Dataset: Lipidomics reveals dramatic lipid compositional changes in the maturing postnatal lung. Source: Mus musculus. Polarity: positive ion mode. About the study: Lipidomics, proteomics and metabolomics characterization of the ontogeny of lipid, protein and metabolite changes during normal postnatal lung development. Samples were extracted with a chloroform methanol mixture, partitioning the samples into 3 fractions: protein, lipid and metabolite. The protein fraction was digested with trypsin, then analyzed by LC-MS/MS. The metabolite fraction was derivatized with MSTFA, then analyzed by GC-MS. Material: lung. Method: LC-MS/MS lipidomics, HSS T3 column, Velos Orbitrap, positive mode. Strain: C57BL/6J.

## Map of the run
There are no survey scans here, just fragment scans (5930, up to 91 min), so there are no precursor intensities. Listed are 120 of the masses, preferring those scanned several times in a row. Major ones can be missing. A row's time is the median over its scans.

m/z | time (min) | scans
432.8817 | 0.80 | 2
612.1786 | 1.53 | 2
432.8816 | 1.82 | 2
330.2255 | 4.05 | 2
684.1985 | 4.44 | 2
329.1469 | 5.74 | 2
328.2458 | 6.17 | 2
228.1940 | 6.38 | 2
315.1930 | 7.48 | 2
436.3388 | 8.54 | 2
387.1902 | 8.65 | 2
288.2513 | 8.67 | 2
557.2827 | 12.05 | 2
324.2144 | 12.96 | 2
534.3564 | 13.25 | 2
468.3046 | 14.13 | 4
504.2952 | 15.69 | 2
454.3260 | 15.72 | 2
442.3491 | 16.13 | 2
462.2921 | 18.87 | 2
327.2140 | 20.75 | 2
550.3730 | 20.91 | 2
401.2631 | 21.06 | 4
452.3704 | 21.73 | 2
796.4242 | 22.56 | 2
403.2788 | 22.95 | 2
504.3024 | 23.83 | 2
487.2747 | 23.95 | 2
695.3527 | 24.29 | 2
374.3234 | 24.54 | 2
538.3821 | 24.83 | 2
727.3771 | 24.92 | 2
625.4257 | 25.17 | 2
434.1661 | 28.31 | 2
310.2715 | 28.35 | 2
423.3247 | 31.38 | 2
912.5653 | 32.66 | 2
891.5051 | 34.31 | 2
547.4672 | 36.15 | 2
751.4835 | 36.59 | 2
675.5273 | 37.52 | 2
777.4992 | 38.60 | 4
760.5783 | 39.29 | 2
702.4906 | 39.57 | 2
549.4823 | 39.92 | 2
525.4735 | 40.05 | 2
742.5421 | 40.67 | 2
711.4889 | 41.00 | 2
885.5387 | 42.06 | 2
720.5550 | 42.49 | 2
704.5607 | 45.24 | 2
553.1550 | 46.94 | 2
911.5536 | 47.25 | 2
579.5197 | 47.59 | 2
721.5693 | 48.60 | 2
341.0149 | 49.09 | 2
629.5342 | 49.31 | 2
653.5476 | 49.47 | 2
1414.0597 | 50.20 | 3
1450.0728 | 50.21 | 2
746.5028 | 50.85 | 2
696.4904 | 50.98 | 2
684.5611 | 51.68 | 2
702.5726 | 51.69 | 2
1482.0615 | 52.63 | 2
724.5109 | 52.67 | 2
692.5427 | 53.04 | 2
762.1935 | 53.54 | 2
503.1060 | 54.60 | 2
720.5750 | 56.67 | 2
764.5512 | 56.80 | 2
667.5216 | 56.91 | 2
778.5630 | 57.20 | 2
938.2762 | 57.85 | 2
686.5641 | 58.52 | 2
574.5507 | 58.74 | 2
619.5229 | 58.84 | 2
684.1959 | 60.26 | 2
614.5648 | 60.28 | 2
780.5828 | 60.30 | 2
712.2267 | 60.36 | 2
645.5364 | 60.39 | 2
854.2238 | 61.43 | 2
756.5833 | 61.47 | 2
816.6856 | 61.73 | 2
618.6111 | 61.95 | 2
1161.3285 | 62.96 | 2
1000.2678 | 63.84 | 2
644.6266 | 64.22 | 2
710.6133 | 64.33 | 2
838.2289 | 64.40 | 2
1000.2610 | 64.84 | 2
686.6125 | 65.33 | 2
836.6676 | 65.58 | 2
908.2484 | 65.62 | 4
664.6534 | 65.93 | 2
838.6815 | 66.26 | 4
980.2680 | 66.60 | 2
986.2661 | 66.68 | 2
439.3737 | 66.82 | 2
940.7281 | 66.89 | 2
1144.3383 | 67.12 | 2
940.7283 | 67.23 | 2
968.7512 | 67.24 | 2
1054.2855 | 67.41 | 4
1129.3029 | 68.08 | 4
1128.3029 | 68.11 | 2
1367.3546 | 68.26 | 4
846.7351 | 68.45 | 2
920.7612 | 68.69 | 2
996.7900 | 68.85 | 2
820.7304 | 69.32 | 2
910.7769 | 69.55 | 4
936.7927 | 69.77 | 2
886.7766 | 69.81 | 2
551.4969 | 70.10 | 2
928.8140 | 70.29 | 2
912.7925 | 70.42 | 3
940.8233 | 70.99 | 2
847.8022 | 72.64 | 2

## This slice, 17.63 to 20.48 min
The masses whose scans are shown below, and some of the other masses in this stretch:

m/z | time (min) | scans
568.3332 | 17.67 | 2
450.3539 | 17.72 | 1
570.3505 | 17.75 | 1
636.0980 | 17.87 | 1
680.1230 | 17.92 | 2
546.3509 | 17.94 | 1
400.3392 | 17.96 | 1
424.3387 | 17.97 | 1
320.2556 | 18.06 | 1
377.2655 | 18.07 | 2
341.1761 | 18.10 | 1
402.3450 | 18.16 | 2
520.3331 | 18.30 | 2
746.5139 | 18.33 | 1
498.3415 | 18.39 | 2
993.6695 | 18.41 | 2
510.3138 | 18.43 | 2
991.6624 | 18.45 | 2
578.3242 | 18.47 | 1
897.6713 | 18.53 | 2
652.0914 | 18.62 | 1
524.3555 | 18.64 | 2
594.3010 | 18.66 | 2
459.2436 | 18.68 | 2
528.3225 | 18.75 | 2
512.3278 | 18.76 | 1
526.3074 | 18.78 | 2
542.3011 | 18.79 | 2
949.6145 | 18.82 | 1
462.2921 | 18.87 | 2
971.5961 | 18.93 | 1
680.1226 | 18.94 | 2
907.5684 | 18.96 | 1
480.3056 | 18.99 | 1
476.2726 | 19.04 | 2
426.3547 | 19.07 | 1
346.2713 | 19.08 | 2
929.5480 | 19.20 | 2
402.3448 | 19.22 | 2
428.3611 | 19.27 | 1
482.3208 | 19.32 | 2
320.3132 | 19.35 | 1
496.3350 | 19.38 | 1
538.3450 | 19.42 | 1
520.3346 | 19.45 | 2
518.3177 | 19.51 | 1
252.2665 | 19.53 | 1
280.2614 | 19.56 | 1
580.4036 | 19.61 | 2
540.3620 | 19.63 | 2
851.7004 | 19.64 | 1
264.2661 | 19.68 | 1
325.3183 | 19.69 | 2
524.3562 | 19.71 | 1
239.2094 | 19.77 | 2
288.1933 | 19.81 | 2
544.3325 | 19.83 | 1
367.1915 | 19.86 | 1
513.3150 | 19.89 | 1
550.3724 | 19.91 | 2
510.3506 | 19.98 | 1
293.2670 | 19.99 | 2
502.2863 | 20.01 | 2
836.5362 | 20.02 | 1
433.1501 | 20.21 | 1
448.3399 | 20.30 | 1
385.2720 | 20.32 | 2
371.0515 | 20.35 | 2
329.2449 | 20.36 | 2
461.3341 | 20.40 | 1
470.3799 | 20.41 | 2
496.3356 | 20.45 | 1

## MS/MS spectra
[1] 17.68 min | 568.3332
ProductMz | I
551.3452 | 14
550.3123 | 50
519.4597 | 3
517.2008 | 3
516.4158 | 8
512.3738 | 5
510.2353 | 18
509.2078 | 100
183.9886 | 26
Ion formula C30H51NO7P+; adduct and structure open. A better scan would help confirm this. Much of the strong signal is not assigned to this ion.

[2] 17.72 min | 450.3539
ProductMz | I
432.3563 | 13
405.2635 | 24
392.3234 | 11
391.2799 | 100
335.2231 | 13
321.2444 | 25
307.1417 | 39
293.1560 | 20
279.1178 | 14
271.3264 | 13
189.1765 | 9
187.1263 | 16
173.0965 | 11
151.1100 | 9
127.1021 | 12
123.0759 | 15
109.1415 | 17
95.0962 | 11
Tentatively the lipid CAR 20:3 (C27H48NO4, [M]+).

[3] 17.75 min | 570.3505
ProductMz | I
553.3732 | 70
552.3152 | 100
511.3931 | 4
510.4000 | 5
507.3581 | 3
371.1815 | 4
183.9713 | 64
Ion formula probably C30H53NO7P+. Much of the strong signal is not assigned to this ion.

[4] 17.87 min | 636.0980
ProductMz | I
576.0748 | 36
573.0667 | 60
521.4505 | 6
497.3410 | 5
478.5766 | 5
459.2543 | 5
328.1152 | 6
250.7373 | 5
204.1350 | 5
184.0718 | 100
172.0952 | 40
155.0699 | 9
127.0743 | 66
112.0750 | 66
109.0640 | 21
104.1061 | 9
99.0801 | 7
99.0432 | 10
Small ions: 155.0699 C8H11O3+, 112.0750 C6H10NO+, 109.0640 C7H9O+, 104.1061 C5H14NO+, 99.0801 C6H11O+, 99.0432 C5H7O2+. No formula scored well. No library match.

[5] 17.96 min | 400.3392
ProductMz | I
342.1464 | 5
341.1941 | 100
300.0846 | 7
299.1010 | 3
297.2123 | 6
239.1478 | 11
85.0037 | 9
Ion formula probably C23H46NO4+. Much of the strong signal is not assigned to this ion.

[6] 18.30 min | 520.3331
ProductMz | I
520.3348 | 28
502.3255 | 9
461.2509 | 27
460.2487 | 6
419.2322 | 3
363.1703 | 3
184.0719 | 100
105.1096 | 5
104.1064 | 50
lysophosphatidylcholine; LPC 18:2; C26H50NO7P; [M+H]+.
Peaks: 104.1064 C5H14NO+ | 184.0719 C5H15NO4P+ | 502.3255 C26H49NO6P+ | 520.3348 precursor

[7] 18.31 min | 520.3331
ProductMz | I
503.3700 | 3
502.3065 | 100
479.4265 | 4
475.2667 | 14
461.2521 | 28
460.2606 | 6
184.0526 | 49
Ion formula C26H51NO7P+; adduct and structure open. A better scan would help confirm this.

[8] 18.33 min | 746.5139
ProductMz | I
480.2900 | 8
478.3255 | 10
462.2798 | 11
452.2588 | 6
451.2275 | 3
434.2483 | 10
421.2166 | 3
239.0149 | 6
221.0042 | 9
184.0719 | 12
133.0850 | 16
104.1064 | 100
Small ions: 133.0850 C6H13O3+, 104.1064 C5H14NO+. No formula scored well. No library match.

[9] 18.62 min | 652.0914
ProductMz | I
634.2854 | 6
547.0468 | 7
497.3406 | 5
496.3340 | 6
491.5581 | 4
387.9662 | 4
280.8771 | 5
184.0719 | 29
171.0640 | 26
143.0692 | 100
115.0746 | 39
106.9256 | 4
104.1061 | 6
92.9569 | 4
Small ions: 143.0692 C7H11O3+, 115.0746 C6H11O2+, 104.1061 C5H14NO+. Tentative formulas, best first: C19H30N3O18S2+ 0.09. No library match.

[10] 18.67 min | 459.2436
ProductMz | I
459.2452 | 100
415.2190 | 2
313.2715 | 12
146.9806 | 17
Tentatively C=COP(=O)(O)OCC(O)COC(=O)CCCCCCCCCCCCCCC or a related isomer (C21H41O7P, [M+Na]+). Estimated probability 0.51. Class: Glycerophospholipids.
Peaks: 146.9806 C2H5NaO4P+ | 313.2715 C19H37O3+ | 415.2190 C19H37NaO6P+ | 459.2452 precursor
Structure candidates for C21H41O7P [M+Na]+, most likely first: C=COP(=O)(O)OCC(O)COC(=O)CCCCCCCCCCCCCCC, p=0.25 | CCCCCCCCCCCCCCCC(=O)OCC(O)COP1(=O)OCCO1 (in silico), p=0.10 | other, p=0.65

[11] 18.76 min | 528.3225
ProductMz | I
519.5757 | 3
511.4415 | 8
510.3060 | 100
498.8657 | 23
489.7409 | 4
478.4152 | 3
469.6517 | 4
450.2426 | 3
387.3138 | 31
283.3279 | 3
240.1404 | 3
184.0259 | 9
Ion formula probably C24H51NO9P+. A better scan would help confirm this.

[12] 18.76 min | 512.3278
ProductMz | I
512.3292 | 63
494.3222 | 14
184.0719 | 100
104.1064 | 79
Small ions: 104.1064 C5H14NO+. Tentative formulas, best first: C24H51NO8P+ 0.13. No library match.

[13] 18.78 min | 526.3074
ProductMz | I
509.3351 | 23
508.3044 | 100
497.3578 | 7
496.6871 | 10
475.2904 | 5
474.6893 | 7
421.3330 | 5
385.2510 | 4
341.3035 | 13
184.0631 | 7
Ion formula C24H49NO9P+; adduct and structure open. A better scan would help confirm this.

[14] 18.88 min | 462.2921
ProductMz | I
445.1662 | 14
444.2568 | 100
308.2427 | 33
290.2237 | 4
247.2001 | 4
Tentative formulas, best first: C25H40N3O5+ 0.11. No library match.

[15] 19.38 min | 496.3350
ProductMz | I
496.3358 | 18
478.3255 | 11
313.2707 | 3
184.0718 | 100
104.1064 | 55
Level 3: LPC 16:0 | C24H50NO7P | [M+H]+.
Peaks: 104.1064 C5H14NO+ | 184.0718 C5H15NO4P+ | 478.3255 C24H49NO6P+ | 496.3358 precursor

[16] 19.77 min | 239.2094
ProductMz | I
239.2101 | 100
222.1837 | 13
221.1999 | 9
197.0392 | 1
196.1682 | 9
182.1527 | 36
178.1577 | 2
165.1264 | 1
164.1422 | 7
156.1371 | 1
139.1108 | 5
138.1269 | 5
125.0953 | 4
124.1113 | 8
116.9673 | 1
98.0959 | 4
Ion C14H27N2O+, likely [M+H]+ of C14H26N2O; structure open. Estimated probability 0.72.
Peaks: 98.0959 C6H12N+ | 124.1113 C8H14N+ | 125.0953 C8H13O+ | 138.1269 C9H16N+ | 139.1108 C9H15O+ | 164.1422 C11H18N+ | 178.1577 C12H20N+ | 182.1527 C11H20NO+ | 196.1682 C12H22NO+ | 221.1999 C14H25N2+ | 222.1837 C14H24NO+ | 239.2101 precursor

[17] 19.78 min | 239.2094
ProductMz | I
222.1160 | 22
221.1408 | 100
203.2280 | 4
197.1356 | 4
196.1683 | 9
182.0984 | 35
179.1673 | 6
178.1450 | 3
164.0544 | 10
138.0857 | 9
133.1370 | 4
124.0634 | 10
Ion formula C14H27N2O+; adduct and structure open. A better scan would help confirm this. Much of the strong signal is not assigned to this ion.

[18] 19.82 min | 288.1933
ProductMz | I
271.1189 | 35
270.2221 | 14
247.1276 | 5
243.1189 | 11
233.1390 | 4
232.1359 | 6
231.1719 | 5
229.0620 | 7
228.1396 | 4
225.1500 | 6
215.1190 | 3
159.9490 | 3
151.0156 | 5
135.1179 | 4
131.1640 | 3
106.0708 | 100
Ion formula probably C18H26NO2+. Much of the strong signal is not assigned to this ion.

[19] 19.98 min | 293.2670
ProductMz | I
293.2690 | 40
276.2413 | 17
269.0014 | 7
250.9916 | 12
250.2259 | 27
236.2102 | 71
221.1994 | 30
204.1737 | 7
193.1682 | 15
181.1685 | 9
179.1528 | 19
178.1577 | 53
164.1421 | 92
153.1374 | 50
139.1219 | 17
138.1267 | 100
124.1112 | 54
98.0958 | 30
Ion C17H33N4+, likely [M+H]+ of C17H32N4; structure open. Estimated probability 0.95.
Peaks: 98.0958 C6H12N+ | 124.1112 C8H14N+ | 138.1267 C9H16N+ | 139.1219 C8H15N2+ | 153.1374 C9H17N2+ | 164.1421 C11H18N+ | 178.1577 C12H20N+ | 179.1528 C11H19N2+ | 181.1685 C11H21N2+ | 193.1682 C12H21N2+ | 204.1737 C14H22N+ | 221.1994 C14H25N2+ | 236.2102 C14H26N3+ | 250.2259 C15H28N3+ | 276.2413 C17H30N3+ | 293.2690 precursor

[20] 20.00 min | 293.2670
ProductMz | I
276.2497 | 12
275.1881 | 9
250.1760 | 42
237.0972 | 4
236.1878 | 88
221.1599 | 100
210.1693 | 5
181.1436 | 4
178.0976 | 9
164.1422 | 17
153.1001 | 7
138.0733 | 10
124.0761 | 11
Ion formula C17H33N4+; adduct and structure open. A better scan would help confirm this. Much of the strong signal is not assigned to this ion.

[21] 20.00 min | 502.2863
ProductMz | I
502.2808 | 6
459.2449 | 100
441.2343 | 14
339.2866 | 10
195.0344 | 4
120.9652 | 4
[M+Na]+ of LPE 18:1, C23H46NO7P; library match, given at the level the spectrum supports. (lysophosphatidylethanolamine).
Peaks: 339.2866 C21H39O3+ | 441.2343 C21H39NaO6P+ | 459.2449 C21H41NaO7P+

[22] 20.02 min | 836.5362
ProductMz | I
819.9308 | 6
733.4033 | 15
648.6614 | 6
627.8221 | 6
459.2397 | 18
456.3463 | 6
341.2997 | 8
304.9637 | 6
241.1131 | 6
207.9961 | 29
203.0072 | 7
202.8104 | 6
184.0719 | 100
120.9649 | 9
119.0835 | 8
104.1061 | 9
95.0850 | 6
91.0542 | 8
Ion C46H79NO10P+, likely [M+H]+ of C46H78NO10P; structure open. Estimated probability 0.83. Class: Glycerophospholipids.
Peaks: 91.0542 C7H7+ | 95.0850 C7H11+ | 104.1061 C5H14NO+ | 184.0719 C5H15NO4P+ | 456.3463 C29H46NO3+

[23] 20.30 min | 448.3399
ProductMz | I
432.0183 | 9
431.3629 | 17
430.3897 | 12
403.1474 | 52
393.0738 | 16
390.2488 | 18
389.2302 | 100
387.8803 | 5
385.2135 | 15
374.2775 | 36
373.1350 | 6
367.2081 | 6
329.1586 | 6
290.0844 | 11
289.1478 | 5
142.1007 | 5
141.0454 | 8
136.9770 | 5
Ion formula probably C27H46NO4+. A better scan would help confirm this. Much of the strong signal is not assigned to this ion.

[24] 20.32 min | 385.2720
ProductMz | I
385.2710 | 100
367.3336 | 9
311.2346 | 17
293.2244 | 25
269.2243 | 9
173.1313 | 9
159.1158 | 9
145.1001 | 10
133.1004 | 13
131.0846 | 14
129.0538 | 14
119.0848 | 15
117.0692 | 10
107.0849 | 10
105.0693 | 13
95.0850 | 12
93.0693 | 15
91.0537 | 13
Tentatively the lipid MG 22:6 (C25H38O4, [M+H-H2O]+). Estimated probability 0.53.
Peaks: 91.0537 C7H7+ | 93.0693 C7H9+ | 95.0850 C7H11+ | 105.0693 C8H9+ | 107.0849 C8H11+ | 117.0692 C9H9+ | 119.0848 C9H11+ | 129.0538 C6H9O3+ | 131.0846 C10H11+ | 133.1004 C10H13+ | 145.1001 C11H13+ | 159.1158 C12H15+ | 173.1313 C13H17+ | 269.2243 C20H29+ | 293.2244 C22H29+ | 311.2346 C22H31O+ | 385.2710 precursor

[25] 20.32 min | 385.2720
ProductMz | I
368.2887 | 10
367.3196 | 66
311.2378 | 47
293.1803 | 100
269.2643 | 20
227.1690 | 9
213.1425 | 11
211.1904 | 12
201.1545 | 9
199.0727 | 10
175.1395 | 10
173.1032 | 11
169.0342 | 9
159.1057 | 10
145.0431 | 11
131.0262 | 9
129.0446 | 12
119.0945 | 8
Ion formula C25H37O3+; adduct and structure open. A better scan would help confirm this. Much of the strong signal is not assigned to this ion.

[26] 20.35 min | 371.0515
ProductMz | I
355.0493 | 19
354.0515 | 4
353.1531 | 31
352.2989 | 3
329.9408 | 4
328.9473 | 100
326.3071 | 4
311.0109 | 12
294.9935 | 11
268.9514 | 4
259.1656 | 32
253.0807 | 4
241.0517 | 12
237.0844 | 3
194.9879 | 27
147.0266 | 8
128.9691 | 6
Reads as metal adduct ion. A better scan would help confirm this. Estimated probability 0.76.

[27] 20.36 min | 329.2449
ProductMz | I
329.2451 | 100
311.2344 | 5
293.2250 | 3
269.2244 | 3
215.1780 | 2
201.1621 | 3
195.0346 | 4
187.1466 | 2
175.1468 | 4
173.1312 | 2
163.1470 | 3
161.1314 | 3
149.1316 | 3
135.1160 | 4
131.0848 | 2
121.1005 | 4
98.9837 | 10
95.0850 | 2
Ion formula C22H33O2+; adduct and structure open. Estimated probability 1.00.
Peaks: 95.0850 C7H11+ | 121.1005 C9H13+ | 131.0848 C10H11+ | 135.1160 C10H15+ | 149.1316 C11H17+ | 161.1314 C12H17+ | 163.1470 C12H19+ | 173.1312 C13H17+ | 175.1468 C13H19+ | 187.1466 C14H19+ | 201.1621 C15H21+ | 215.1780 C16H23+ | 269.2244 C20H29+ | 293.2250 C22H29+ | 311.2344 C22H31O+ | 329.2451 precursor

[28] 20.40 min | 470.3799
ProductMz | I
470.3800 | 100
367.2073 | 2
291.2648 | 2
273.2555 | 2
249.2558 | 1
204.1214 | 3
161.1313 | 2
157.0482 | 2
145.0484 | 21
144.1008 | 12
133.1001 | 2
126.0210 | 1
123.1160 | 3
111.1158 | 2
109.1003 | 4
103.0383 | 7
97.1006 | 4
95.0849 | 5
Tentatively the lipid CAR 20:1;O (C27H51NO5, [M+H]+). Estimated probability 0.69.
Peaks: 95.0849 C7H11+ | 97.1006 C7H13+ | 103.0383 C4H7O3+ | 109.1003 C8H13+ | 111.1158 C8H15+ | 123.1160 C9H15+ | 133.1001 C10H13+ | 144.1008 C7H14NO2+ | 145.0484 C6H9O4+ | 157.0482 C7H9O4+ | 161.1313 C12H17+ | 204.1214 C9H18NO4+ | 249.2558 C18H33+ | 470.3800 precursor

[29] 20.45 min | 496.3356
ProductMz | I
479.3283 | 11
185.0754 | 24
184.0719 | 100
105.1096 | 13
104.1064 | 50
lysophosphatidylcholine; LPC 16:0; C24H50NO7P; [M+H]+. The spectrum gives chain length, not branching or attachment site.
Peaks: 104.1064 C5H14NO+ | 184.0719 C5H15NO4P+

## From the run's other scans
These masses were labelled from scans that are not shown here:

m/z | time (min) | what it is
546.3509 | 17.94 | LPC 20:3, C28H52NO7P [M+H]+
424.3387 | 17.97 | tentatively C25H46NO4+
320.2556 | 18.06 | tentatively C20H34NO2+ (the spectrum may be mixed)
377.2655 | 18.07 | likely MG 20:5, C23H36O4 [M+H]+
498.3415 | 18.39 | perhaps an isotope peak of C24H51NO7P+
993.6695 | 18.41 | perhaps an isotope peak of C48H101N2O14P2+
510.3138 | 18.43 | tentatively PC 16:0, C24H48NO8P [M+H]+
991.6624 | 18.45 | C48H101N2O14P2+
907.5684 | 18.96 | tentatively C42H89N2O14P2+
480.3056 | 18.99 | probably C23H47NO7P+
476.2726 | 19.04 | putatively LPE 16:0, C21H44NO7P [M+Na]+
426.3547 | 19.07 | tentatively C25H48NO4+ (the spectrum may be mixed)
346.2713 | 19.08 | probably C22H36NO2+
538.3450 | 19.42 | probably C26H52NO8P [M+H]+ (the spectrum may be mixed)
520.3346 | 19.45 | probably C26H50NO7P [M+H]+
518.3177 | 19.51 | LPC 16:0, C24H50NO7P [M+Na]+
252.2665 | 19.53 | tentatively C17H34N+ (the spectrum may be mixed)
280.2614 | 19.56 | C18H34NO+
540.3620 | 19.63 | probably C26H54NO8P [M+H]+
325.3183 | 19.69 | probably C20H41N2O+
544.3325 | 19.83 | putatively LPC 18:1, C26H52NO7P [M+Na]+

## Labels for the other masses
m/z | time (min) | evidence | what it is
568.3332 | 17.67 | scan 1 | probably C30H51NO7P+ (the spectrum may be mixed)
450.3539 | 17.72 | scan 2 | tentatively CAR 20:3, C27H48NO4 [M]+
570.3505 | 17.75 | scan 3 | tentatively C30H53NO7P+ (the spectrum may be mixed)
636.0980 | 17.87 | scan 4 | unknown
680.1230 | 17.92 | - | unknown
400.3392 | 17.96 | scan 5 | tentatively C23H46NO4+ (the spectrum may be mixed)
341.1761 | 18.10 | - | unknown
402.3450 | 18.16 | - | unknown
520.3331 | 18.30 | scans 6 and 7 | LPC 18:2, C26H50NO7P [M+H]+
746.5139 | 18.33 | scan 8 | unknown
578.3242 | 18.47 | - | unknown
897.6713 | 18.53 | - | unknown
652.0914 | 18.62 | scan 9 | unknown
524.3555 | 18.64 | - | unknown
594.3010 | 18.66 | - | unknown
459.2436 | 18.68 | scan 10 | tentatively C=COP(=O)(O)OCC(O)COC(=O)CCCCCCCCCCCCCCC or an isomer, C21H41O7P [M+Na]+
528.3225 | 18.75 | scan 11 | tentatively C24H51NO9P+
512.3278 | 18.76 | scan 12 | unknown
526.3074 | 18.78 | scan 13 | probably C24H49NO9P+
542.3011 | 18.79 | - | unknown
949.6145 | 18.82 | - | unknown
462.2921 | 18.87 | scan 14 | unknown
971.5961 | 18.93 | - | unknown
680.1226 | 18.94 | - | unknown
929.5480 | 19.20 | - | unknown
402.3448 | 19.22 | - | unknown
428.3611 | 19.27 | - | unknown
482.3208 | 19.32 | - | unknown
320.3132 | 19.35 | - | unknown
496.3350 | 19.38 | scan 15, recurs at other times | LPC 16:0, C24H50NO7P [M+H]+ (perhaps background, or a peak's tail)
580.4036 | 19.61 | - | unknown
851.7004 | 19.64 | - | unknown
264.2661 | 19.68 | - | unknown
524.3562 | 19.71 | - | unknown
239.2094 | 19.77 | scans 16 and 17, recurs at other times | probably C14H26N2O [M+H]+ (perhaps background, or a peak's tail)
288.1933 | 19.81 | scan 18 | tentatively C18H26NO2+ (the spectrum may be mixed)
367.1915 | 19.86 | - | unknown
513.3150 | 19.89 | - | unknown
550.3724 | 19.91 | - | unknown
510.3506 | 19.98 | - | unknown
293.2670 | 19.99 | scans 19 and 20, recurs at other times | probably C17H32N4 [M+H]+ (perhaps background, or a peak's tail)
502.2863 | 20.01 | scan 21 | putatively LPE 18:1, C23H46NO7P [M+Na]+
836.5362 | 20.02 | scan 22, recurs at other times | probably C46H78NO10P [M+H]+ (perhaps background, or a peak's tail)
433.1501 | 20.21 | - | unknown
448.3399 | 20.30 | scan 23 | tentatively C27H46NO4+ (the spectrum may be mixed)
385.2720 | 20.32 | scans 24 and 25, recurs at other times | tentatively MG 22:6, C25H38O4 [M+H-H2O]+ (perhaps background, or a peak's tail)
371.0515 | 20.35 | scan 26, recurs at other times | probably a metal adduct ion (perhaps background, or a peak's tail)
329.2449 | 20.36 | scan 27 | C22H33O2+
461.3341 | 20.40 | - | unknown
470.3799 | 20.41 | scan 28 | tentatively CAR 20:1;O, C27H51NO5 [M+H]+
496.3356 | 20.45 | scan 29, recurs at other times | LPC 16:0, C24H50NO7P [M+H]+ (perhaps background, or a peak's tail)